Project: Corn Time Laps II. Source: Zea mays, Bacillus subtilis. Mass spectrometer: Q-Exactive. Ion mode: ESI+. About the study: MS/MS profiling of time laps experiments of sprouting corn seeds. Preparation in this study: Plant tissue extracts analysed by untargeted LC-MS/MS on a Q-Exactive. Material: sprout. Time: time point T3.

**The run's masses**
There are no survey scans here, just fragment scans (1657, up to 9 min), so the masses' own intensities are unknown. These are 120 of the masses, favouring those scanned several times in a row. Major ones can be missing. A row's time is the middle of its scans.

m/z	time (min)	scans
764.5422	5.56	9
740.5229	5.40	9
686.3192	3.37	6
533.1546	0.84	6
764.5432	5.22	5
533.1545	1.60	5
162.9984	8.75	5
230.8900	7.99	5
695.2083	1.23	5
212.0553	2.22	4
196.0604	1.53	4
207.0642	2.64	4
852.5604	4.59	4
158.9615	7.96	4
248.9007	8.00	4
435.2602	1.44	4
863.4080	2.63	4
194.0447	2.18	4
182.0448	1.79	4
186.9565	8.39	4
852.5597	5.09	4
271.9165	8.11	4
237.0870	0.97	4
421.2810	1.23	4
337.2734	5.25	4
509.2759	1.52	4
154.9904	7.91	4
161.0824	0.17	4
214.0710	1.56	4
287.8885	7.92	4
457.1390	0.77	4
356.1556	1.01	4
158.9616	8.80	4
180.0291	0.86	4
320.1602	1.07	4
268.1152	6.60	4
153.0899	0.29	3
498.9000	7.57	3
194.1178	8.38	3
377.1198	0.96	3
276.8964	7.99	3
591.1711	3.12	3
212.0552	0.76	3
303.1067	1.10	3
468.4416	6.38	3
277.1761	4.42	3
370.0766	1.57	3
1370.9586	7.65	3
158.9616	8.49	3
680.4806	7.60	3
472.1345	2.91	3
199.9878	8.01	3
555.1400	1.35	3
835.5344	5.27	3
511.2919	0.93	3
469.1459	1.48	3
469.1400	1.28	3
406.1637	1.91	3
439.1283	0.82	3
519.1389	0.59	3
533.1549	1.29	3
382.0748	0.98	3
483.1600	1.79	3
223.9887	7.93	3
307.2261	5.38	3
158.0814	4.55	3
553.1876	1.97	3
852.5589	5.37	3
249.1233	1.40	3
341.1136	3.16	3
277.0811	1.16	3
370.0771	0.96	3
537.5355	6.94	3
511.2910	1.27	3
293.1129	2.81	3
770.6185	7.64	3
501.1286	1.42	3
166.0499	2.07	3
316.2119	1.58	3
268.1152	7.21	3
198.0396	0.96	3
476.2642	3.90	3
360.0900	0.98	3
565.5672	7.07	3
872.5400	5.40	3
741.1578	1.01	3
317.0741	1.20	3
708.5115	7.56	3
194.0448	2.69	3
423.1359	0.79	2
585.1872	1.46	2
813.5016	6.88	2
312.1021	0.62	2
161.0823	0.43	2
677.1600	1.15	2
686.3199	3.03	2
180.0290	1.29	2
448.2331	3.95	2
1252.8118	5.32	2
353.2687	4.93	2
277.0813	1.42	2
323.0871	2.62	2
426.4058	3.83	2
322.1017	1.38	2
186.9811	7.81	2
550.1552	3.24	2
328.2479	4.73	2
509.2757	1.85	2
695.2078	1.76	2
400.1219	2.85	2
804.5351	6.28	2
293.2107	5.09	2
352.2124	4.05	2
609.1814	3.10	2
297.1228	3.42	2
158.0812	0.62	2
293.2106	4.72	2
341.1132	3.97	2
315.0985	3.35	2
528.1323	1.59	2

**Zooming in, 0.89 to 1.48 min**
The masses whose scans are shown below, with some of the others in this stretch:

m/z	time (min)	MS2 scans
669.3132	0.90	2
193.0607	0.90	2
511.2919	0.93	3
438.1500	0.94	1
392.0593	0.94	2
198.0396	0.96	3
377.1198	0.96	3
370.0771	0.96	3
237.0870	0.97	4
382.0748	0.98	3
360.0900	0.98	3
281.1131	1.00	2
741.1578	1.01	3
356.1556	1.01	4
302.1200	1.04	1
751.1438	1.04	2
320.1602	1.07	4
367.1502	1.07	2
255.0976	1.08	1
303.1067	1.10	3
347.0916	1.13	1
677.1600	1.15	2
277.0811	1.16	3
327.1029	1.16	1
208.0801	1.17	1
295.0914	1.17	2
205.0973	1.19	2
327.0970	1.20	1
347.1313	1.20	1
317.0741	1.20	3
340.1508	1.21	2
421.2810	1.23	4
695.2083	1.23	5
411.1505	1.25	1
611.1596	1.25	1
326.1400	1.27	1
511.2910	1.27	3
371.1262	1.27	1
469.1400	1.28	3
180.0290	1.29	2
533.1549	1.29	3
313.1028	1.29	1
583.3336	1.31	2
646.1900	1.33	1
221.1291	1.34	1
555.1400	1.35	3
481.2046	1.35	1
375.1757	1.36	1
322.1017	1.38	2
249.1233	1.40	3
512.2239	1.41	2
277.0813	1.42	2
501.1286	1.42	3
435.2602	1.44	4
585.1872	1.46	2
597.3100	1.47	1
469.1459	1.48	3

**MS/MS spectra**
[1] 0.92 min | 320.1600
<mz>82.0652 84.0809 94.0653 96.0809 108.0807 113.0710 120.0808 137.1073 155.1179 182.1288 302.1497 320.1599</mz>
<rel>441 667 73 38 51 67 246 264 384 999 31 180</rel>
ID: C16H22N3O4+ fits the precursor's mass; [M+H]+ of C16H21N3O4. Structure not assigned.
Fragment ions: 82.0652 C5H8N+; 84.0809 C5H10N+; 94.0653 C6H8N+; 108.0807 C7H10N+; 113.0710 C5H9N2O+; 120.0808 C8H10N+; 137.1073 C8H13N2+ loss of C8H9NO4; 155.1179 C8H15N2O+ loss of C8H7NO3; 182.1288 C9H16N3O+ loss of C7H6O3; 320.1599 precursor

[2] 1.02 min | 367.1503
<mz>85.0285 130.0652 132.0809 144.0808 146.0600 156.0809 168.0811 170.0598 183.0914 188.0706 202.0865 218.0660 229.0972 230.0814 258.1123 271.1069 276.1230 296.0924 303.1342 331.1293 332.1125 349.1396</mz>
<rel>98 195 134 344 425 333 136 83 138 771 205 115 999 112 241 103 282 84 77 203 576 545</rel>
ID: Formula C17H22N2O7, ion [M+H]+. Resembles 1-beta-D-Glucopyranosyl-L-tryptophan (NC(Cc1cn(C2OC(CO)C(O)C(O)C2O)c2ccccc12)C(=O)O) but not peak for peak; possibly an isomer. Class: Nucleosides, nucleotides, and analogues / Nucleoside and nucleotide analogues.
Fragment ions: 85.0285 C4H5O2+; 130.0652 C9H8N+; 132.0809 C9H10N+; 144.0808 C10H10N+; 146.0600 C9H8NO+; 156.0809 C11H10N+; 168.0811 C12H10N+ loss of C5H13NO7; 170.0598 C11H8NO+ loss of C6H15NO6; 183.0914 C12H11N2+ loss of C5H12O7; 188.0706 C11H10NO2+ loss of C6H13NO5; 202.0865 C12H12NO2+ loss of C5H11NO5; 218.0660 C8H12NO6+ loss of C9H11NO; 229.0972 C13H13N2O2+ loss of C4H10O5; 230.0814 C13H12NO3+ loss of C4H11NO4; 258.1123 C15H16NO3+ loss of C2H7NO4; 276.1230 C15H18NO4+ loss of C2H5NO3; 303.1342 C16H19N2O4+ loss of CH2O2 + H2O; 332.1125 C17H18NO6+ loss of H2O + NH3

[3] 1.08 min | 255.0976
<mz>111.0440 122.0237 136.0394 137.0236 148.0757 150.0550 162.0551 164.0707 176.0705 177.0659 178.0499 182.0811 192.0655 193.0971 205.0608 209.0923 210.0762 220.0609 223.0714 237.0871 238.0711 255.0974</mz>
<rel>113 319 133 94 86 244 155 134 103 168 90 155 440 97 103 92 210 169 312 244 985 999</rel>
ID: The ion is C11H15N2O5+. Confidence 1.00.
Fragment ions: 111.0440 C6H7O2+ loss of C5H8N2O3; 122.0237 C6H4NO2+ loss of C5H11NO3; 136.0394 C7H6NO2+ loss of C4H9NO3; 137.0236 C7H5O3+ loss of C4H10N2O2; 148.0757 C9H10NO+ loss of C2H5NO4; 150.0550 C8H8NO2+ loss of C3H7NO3; 162.0551 C9H8NO2+ loss of C2H7NO3; 164.0707 C9H10NO2+ loss of C2H5NO3; 176.0705 C10H10NO2+ loss of CH5NO3; 177.0659 C9H9N2O2+ loss of C2H6O3; 178.0499 C9H8NO3+ loss of C2H7NO2; 182.0811 C9H12NO3+ loss of C2H3NO2; 192.0655 C10H10NO3+ loss of CH5NO2; 193.0971 C10H13N2O2+ loss of CH2O3; 205.0608 C10H9N2O3+; 209.0923 C10H13N2O3+ loss of CH2O2; 210.0762 C10H12NO4+ loss of CH3NO; 220.0609 C11H10NO4+ loss of H2O + NH3; 223.0714 C10H11N2O4+ loss of CH4O; 237.0871 C11H13N2O4+ loss of H2O; 238.0711 C11H12NO5+ loss of NH3; 255.0974 precursor

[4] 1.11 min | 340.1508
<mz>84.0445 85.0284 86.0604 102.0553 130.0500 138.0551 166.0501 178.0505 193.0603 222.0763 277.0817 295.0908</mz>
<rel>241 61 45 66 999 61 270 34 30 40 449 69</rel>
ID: The ion is C15H22N3O6+. Confidence 0.97. Likely class: Carboxylic acids and derivatives.
Fragment ions: 84.0445 C4H6NO+; 85.0284 C4H5O2+; 86.0604 C4H8NO+; 102.0553 C4H8NO2+; 130.0500 C5H8NO3+; 138.0551 C7H8NO2+; 166.0501 C8H8NO3+ loss of C7H14N2O3; 277.0817 C13H13N2O5+

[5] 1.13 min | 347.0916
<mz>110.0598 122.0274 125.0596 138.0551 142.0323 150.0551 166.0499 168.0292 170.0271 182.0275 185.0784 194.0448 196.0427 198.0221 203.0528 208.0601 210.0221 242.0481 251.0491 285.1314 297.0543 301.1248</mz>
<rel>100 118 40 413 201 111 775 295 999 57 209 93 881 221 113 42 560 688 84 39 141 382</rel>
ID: C13H19N2O7S+; most likely C13H18N2O7S as [M+H]+. No structure assigned. Confidence 0.85.
Fragment ions: 110.0598 C6H8NO+; 122.0274 C3H8NO2S+; 125.0596 C7H9O2+; 138.0551 C7H8NO2+; 142.0323 C6H8NOS+; 150.0551 C8H8NO2+ loss of C5H11NO5S; 166.0499 C8H8NO3+ loss of C5H11NO4S; 168.0292 C7H6NO4+ loss of C6H13NO3S; 170.0271 C7H8NO2S+ loss of C6H11NO5; 182.0275 C8H8NO2S+ loss of C5H11NO5; 194.0448 C9H8NO4+ loss of C4H11NO3S; 196.0427 C9H10NO2S+ loss of C4H9NO5; 198.0221 C8H8NO3S+ loss of C5H11NO4; 203.0528 C12H11OS+; 208.0601 C10H10NO4+ loss of C3H9NO3S; 210.0221 C9H8NO3S+ loss of C4H11NO4; 242.0481 C10H12NO4S+ loss of C3H7NO3; 251.0491 C11H11N2O3S+; 297.0543 C12H13N2O5S+

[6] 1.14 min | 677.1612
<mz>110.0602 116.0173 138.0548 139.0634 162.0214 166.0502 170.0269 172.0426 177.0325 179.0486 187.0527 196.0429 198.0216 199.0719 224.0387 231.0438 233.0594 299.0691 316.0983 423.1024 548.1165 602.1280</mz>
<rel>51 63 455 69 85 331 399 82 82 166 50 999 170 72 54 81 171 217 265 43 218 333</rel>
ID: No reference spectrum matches. No formula scored well. Losses from the precursor: C2H5NO2 to 602.1280, C5H7NO3 to 548.1165. Low-mass fragments fit 138.0548 C7H8NO2+, 110.0602 C6H8NO+.

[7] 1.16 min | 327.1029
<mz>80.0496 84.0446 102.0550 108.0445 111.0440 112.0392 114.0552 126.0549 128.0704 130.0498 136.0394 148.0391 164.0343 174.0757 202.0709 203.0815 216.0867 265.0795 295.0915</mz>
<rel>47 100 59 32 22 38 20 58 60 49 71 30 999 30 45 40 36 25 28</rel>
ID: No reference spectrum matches. No formula scored well. Low-mass fragments fit 126.0549 C6H8NO2+, 102.0550 C4H8NO2+, 84.0446 C4H6NO+.

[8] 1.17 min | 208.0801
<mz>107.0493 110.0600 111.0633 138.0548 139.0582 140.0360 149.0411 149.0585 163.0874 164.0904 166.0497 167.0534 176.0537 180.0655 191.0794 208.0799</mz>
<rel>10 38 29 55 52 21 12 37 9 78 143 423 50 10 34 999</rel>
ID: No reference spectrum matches. No formula scored well. Losses from the precursor: CH4O to 176.0537, CO2 to 164.0904. Low-mass fragments fit 110.0600 C6H8NO+.

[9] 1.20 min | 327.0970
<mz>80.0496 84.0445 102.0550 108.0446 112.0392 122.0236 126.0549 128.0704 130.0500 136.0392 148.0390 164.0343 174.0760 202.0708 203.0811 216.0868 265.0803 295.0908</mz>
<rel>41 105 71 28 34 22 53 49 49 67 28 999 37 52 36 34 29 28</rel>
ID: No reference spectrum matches. Formula candidates: C17H15N2O5+, score 0.32. Low-mass fragments fit 126.0549 C6H8NO2+, 102.0550 C4H8NO2+, 84.0445 C4H6NO+.

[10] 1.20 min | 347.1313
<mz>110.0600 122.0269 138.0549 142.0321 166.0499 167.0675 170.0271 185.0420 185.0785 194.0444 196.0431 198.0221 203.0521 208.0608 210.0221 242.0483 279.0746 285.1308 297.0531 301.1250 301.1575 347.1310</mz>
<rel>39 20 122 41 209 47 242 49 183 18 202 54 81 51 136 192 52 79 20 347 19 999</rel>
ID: The ion is C13H24NaO9+. This scan alone may not settle the call.

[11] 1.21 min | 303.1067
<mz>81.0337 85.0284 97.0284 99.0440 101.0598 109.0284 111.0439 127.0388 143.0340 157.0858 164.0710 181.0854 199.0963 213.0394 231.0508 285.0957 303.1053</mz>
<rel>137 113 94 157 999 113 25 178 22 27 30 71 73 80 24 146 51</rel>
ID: The ion is C13H19O8+. Another ion of the same compound would help confirm this. Confidence 0.94.
Fragment ions: 81.0337 C5H5O+; 85.0284 C4H5O2+; 97.0284 C5H5O2+; 99.0440 C5H7O2+; 101.0598 C5H9O2+; 109.0284 C6H5O2+ loss of C7H14O6; 127.0388 C6H7O3+ loss of C7H12O5; 181.0854 C10H13O3+ loss of C3H6O5; 199.0963 C10H15O4+ loss of C3H4O4; 213.0394 C9H9O6+ loss of C4H10O2; 285.0957 C13H17O7+ loss of H2O; 303.1053 precursor

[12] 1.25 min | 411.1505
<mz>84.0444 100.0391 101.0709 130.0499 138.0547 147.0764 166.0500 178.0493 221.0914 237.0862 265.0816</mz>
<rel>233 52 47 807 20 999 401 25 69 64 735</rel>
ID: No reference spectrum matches. Formula candidates: C17H23N4O8+, score 0.59. If right, neutral C17H22N4O8, [M+H]+. Assuming C17H23N4O8+: assigned ions: 265.0816 C12H13N2O5+, 237.0862 C11H13N2O4+, 221.0914 C11H13N2O3+, 166.0500 C8H8NO3+, 147.0764 C5H11N2O3+, 130.0499 C5H8NO3+, 101.0709 C4H9N2O+, 100.0391 C4H6NO2+, 84.0444 C4H6NO+.

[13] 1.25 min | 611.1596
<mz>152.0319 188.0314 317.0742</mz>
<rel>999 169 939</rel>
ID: Tentative composition C26H28N4NaO12+. Confidence 0.72. Likely class: Carboxylic acids and derivatives.
Fragment ions: 152.0319 C5H7NNaO3+; 188.0314 C8H7NNaO3+

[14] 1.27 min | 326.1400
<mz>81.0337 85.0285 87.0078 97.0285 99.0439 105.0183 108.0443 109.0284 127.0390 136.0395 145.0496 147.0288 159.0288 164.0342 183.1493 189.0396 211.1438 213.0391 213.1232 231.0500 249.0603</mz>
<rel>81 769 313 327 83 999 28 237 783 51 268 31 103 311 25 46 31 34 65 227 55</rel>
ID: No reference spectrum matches. Formula candidates: C19H20NO4+, score 0.13. Low-mass fragments fit 127.0390 C6H7O3+, 109.0284 C6H5O2+, 105.0183 C3H5O4+, 97.0285 C5H5O2+, 87.0078 C3H3O3+, 85.0285 C4H5O2+, 81.0337 C5H5O+.

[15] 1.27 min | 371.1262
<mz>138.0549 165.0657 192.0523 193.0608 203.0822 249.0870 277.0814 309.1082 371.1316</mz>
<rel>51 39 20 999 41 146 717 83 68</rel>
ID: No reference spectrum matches. Formula candidates: C16H23N2O6S+, score 0.28. Low-mass fragments fit 138.0549 C7H8NO2+.

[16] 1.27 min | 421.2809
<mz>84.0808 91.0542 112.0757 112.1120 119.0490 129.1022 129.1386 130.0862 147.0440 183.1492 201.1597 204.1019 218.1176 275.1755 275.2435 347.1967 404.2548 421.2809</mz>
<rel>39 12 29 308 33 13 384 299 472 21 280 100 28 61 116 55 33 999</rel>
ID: The ion is C22H37N4O4+. Confidence 0.98.
Fragment ions: 84.0808 C5H10N+; 112.0757 C6H10NO+; 112.1120 C7H14N+; 119.0490 C8H7O+; 129.1386 C7H17N2+; 130.0862 C6H12NO2+; 147.0440 C9H7O2+; 183.1492 C10H19N2O+; 201.1597 C10H21N2O2+; 204.1019 C12H14NO2+; 218.1176 C13H16NO2+; 275.1755 C16H23N2O2+ loss of C6H14N2O2; 275.2435 C13H31N4O2+ loss of C9H6O2; 347.1967 C19H27N2O4+ loss of C3H10N2; 404.2548 C22H34N3O4+ loss of NH3; 421.2809 precursor

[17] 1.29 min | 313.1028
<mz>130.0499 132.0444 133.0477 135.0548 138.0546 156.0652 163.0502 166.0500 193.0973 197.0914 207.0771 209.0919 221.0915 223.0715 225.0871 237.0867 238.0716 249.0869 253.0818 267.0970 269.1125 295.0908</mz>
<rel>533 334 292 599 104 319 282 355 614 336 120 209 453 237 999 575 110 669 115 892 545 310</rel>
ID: C13H17N2O7+; most likely C13H16N2O7 as [M+H]+. No structure assigned. Confidence 0.92.
Fragment ions: 130.0499 C5H8NO3+ loss of C8H9NO4; 132.0444 C8H6NO+ loss of C5H11NO6; 135.0548 C7H7N2O+ loss of C6H10O6; 138.0546 C7H8NO2+ loss of C6H9NO5; 156.0652 C7H10NO3+ loss of C6H7NO4; 163.0502 C8H7N2O2+ loss of C5H10O5; 166.0500 C8H8NO3+ loss of C5H9NO4; 193.0973 C10H13N2O2+ loss of C3H4O5; 197.0914 C9H13N2O3+ loss of C4H4O4; 207.0771 C10H11N2O3+ loss of C3H6O4; 209.0919 C10H13N2O3+ loss of C3H4O4; 221.0915 C11H13N2O3+ loss of C2H4O4; 223.0715 C10H11N2O4+ loss of C3H6O3; 225.0871 C10H13N2O4+ loss of C3H4O3; 237.0867 C11H13N2O4+ loss of C2H4O3; 238.0716 C11H12NO5+ loss of C2H5NO2; 249.0869 C12H13N2O4+ loss of CH2O2 + H2O; 253.0818 C11H13N2O5+ loss of C2H4O2; 267.0970 C12H15N2O5+ loss of CH2O2; 269.1125 C12H17N2O5+ loss of CO2
Candidates for C13H16N2O7 [M+H]+, with the chance of each: CC(O)C(N=CC=C1C=C(C(=O)O)NC(C(=O)O)C1)C(=O)O, p=44%; O=C(O)C1=CC(=CC=NCCC(O)C(=O)O)CC(C(=O)O)N1 (in silico), p=3%; not listed, p=53%

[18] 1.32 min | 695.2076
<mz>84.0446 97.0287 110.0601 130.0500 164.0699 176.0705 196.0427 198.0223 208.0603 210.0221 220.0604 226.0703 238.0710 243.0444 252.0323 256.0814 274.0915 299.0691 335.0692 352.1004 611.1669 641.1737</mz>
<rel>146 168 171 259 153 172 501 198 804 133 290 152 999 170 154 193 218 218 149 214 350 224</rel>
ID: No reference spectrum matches. No formula scored well. Low-mass fragments fit 130.0500 C5H8NO3+, 110.0601 C6H8NO+, 97.0287 C5H5O2+, 84.0446 C4H6NO+.

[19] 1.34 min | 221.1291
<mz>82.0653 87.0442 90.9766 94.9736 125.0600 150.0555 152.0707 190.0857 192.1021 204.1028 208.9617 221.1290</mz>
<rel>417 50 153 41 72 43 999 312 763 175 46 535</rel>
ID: C12H17N2O2+; most likely C12H16N2O2 as [M+H]+. No structure assigned. Confidence 0.71.
Fragment ions: 82.0653 C5H8N+ loss of C7H9NO2; 87.0442 C4H7O2+ loss of C8H10N2; 125.0600 C7H9O2+ loss of C5H8N2; 150.0555 C8H8NO2+ loss of C4H9N; 152.0707 C8H10NO2+ loss of C4H7N; 190.0857 C11H12NO2+ loss of CH5N; 192.1021 C11H14NO2+ loss of CH3N; 204.1028 C12H14NO2+ loss of NH3; 221.1290 precursor

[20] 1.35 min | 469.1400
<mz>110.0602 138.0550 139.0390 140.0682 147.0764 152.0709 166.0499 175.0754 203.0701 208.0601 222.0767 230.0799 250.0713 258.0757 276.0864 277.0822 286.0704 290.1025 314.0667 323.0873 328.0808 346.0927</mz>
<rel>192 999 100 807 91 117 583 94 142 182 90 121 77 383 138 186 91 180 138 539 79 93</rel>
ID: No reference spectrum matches. Formula candidates: C22H26N2NaO6S+, score 0.18. Low-mass fragments fit 152.0709 C8H10NO2+, 147.0764 C5H11N2O3+, 139.0390 C7H7O3+, 138.0550 C7H8NO2+, 110.0602 C6H8NO+.

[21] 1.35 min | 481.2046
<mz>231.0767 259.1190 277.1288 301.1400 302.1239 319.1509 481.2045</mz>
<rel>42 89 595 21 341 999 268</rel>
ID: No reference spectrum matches. No formula scored well. Losses from the precursor: C6H10O5 to 319.1509.

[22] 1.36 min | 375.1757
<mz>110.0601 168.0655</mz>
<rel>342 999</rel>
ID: Tentative composition C16H27N2O8+. Confidence 0.85.
Fragment ions: 110.0601 C6H8NO+; 168.0655 C8H10NO3+
Candidates for C16H26N2O8 [M+H]+, with the chance of each: CC(=O)NC(C[N+](=O)[O-])C1OC2OC(C)(C)OC2C1OC1CCCCO1, p=14%; not listed, p=86%

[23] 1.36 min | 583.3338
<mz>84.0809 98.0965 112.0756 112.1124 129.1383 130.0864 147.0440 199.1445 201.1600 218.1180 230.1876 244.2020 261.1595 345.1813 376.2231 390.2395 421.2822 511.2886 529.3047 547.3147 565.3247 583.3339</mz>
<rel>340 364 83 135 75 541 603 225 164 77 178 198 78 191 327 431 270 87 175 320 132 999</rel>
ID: C28H47N4O9+; most likely C28H46N4O9 as [M+H]+. No structure assigned. Confidence 0.92. Likely class: Cinnamic acids and derivatives.
Fragment ions: 84.0809 C5H10N+; 98.0965 C6H12N+; 112.0756 C6H10NO+; 112.1124 C7H14N+; 129.1383 C7H17N2+; 130.0864 C6H12NO2+; 147.0440 C9H7O2+; 199.1445 C10H19N2O2+; 201.1600 C10H21N2O2+; 218.1180 C13H16NO2+; 244.2020 C12H26N3O2+; 261.1595 C15H21N2O2+; 345.1813 C19H25N2O4+; 376.2231 C20H30N3O4+; 390.2395 C21H32N3O4+ loss of C7H15NO5; 421.2822 C22H37N4O4+ loss of C6H10O5; 529.3047 C28H41N4O6+ loss of 3 H2O; 547.3147 C28H43N4O7+ loss of 2 H2O; 565.3247 C28H45N4O8+ loss of H2O; 583.3339 precursor

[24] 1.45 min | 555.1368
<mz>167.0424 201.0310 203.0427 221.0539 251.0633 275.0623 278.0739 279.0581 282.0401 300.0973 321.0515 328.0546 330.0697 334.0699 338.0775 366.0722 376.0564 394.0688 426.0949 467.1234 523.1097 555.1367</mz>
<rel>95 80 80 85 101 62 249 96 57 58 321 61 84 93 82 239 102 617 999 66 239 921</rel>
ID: Tentative composition C20H28N4NaO11S+. Confidence 0.83. Likely class: Carboxylic acids and derivatives.
Fragment ions: 167.0424 C5H8N2NaO3+; 203.0427 C8H8N2NaO3+; 221.0539 C8H10N2NaO4+; 300.0973 C15H14N3O4+; 328.0546 C13H11N3NaO6+; 330.0697 C13H13N3NaO6+; 376.0564 C14H15N3NaO6S+ loss of C6H13NO5; 426.0949 C15H21N3NaO8S+ loss of C5H7NO3; 467.1234 C19H23N4O8S+; 523.1097 C19H24N4NaO10S+ loss of CH4O; 555.1367 precursor

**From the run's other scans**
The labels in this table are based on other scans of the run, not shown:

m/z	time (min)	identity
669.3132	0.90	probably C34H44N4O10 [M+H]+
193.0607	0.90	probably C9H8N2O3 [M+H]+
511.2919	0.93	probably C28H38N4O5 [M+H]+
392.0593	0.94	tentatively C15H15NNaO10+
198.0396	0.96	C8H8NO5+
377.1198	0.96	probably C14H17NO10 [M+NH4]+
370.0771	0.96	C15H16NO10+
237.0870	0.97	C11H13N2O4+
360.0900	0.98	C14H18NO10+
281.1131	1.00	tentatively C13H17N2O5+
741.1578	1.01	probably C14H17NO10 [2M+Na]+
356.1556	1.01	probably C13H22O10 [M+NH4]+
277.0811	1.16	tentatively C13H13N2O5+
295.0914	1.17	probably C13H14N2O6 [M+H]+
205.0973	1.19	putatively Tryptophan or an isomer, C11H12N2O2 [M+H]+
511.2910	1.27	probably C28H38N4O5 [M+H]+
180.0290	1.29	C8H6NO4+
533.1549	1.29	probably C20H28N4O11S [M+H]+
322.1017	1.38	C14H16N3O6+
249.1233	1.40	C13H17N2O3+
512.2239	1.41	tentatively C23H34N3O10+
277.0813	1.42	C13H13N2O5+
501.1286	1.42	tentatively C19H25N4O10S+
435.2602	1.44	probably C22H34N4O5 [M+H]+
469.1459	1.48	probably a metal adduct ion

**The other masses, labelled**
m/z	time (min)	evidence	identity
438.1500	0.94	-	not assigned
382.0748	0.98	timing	probably [M+Na]+ of the molecule that gives 377.1198 (C14H17NO10)
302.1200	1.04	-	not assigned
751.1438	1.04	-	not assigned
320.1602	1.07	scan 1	probably C16H21N3O4 [M+H]+
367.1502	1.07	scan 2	tentatively 1-beta-D-Glucopyranosyl-L-tryptophan or an isomer, C17H22N2O7 [M+H]+
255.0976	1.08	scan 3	C11H15N2O5+
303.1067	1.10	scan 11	probably C13H19O8+
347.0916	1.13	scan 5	probably C13H18N2O7S [M+H]+
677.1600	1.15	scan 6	not assigned
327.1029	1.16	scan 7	not assigned
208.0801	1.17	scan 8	not assigned
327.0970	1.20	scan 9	not assigned
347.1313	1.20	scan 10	probably C13H24NaO9+
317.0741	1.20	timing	probably [M+Na]+ of the molecule that gives 295.0914 (C13H14N2O6)
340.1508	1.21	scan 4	C15H22N3O6+
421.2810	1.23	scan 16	C22H37N4O4+
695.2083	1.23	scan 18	not assigned
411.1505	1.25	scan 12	not assigned
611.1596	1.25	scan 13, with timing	probably [2M+Na]+ of the molecule that gives 295.0914 (C13H14N2O6)
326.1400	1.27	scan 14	not assigned
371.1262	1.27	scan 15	not assigned
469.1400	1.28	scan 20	not assigned
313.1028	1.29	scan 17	probably C13H16N2O7 [M+H]+
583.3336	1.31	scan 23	probably C28H46N4O9 [M+H]+
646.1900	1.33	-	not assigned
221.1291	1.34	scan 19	probably C12H16N2O2 [M+H]+
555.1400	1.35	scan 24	tentatively C20H28N4NaO11S+
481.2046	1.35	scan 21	not assigned
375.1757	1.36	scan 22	tentatively C16H27N2O8+
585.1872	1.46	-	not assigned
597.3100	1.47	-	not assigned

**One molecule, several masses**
- At 0.96 min, 2 masses probably come from one molecule, C14H17NO10: 377.1198 [M+NH4]+ and 382.0748 [M+Na]+.
- At 1.17 min, 3 masses probably come from one molecule, C13H14N2O6: 295.0914 [M+H]+, 317.0741 [M+Na]+ and 611.1596 [2M+Na]+.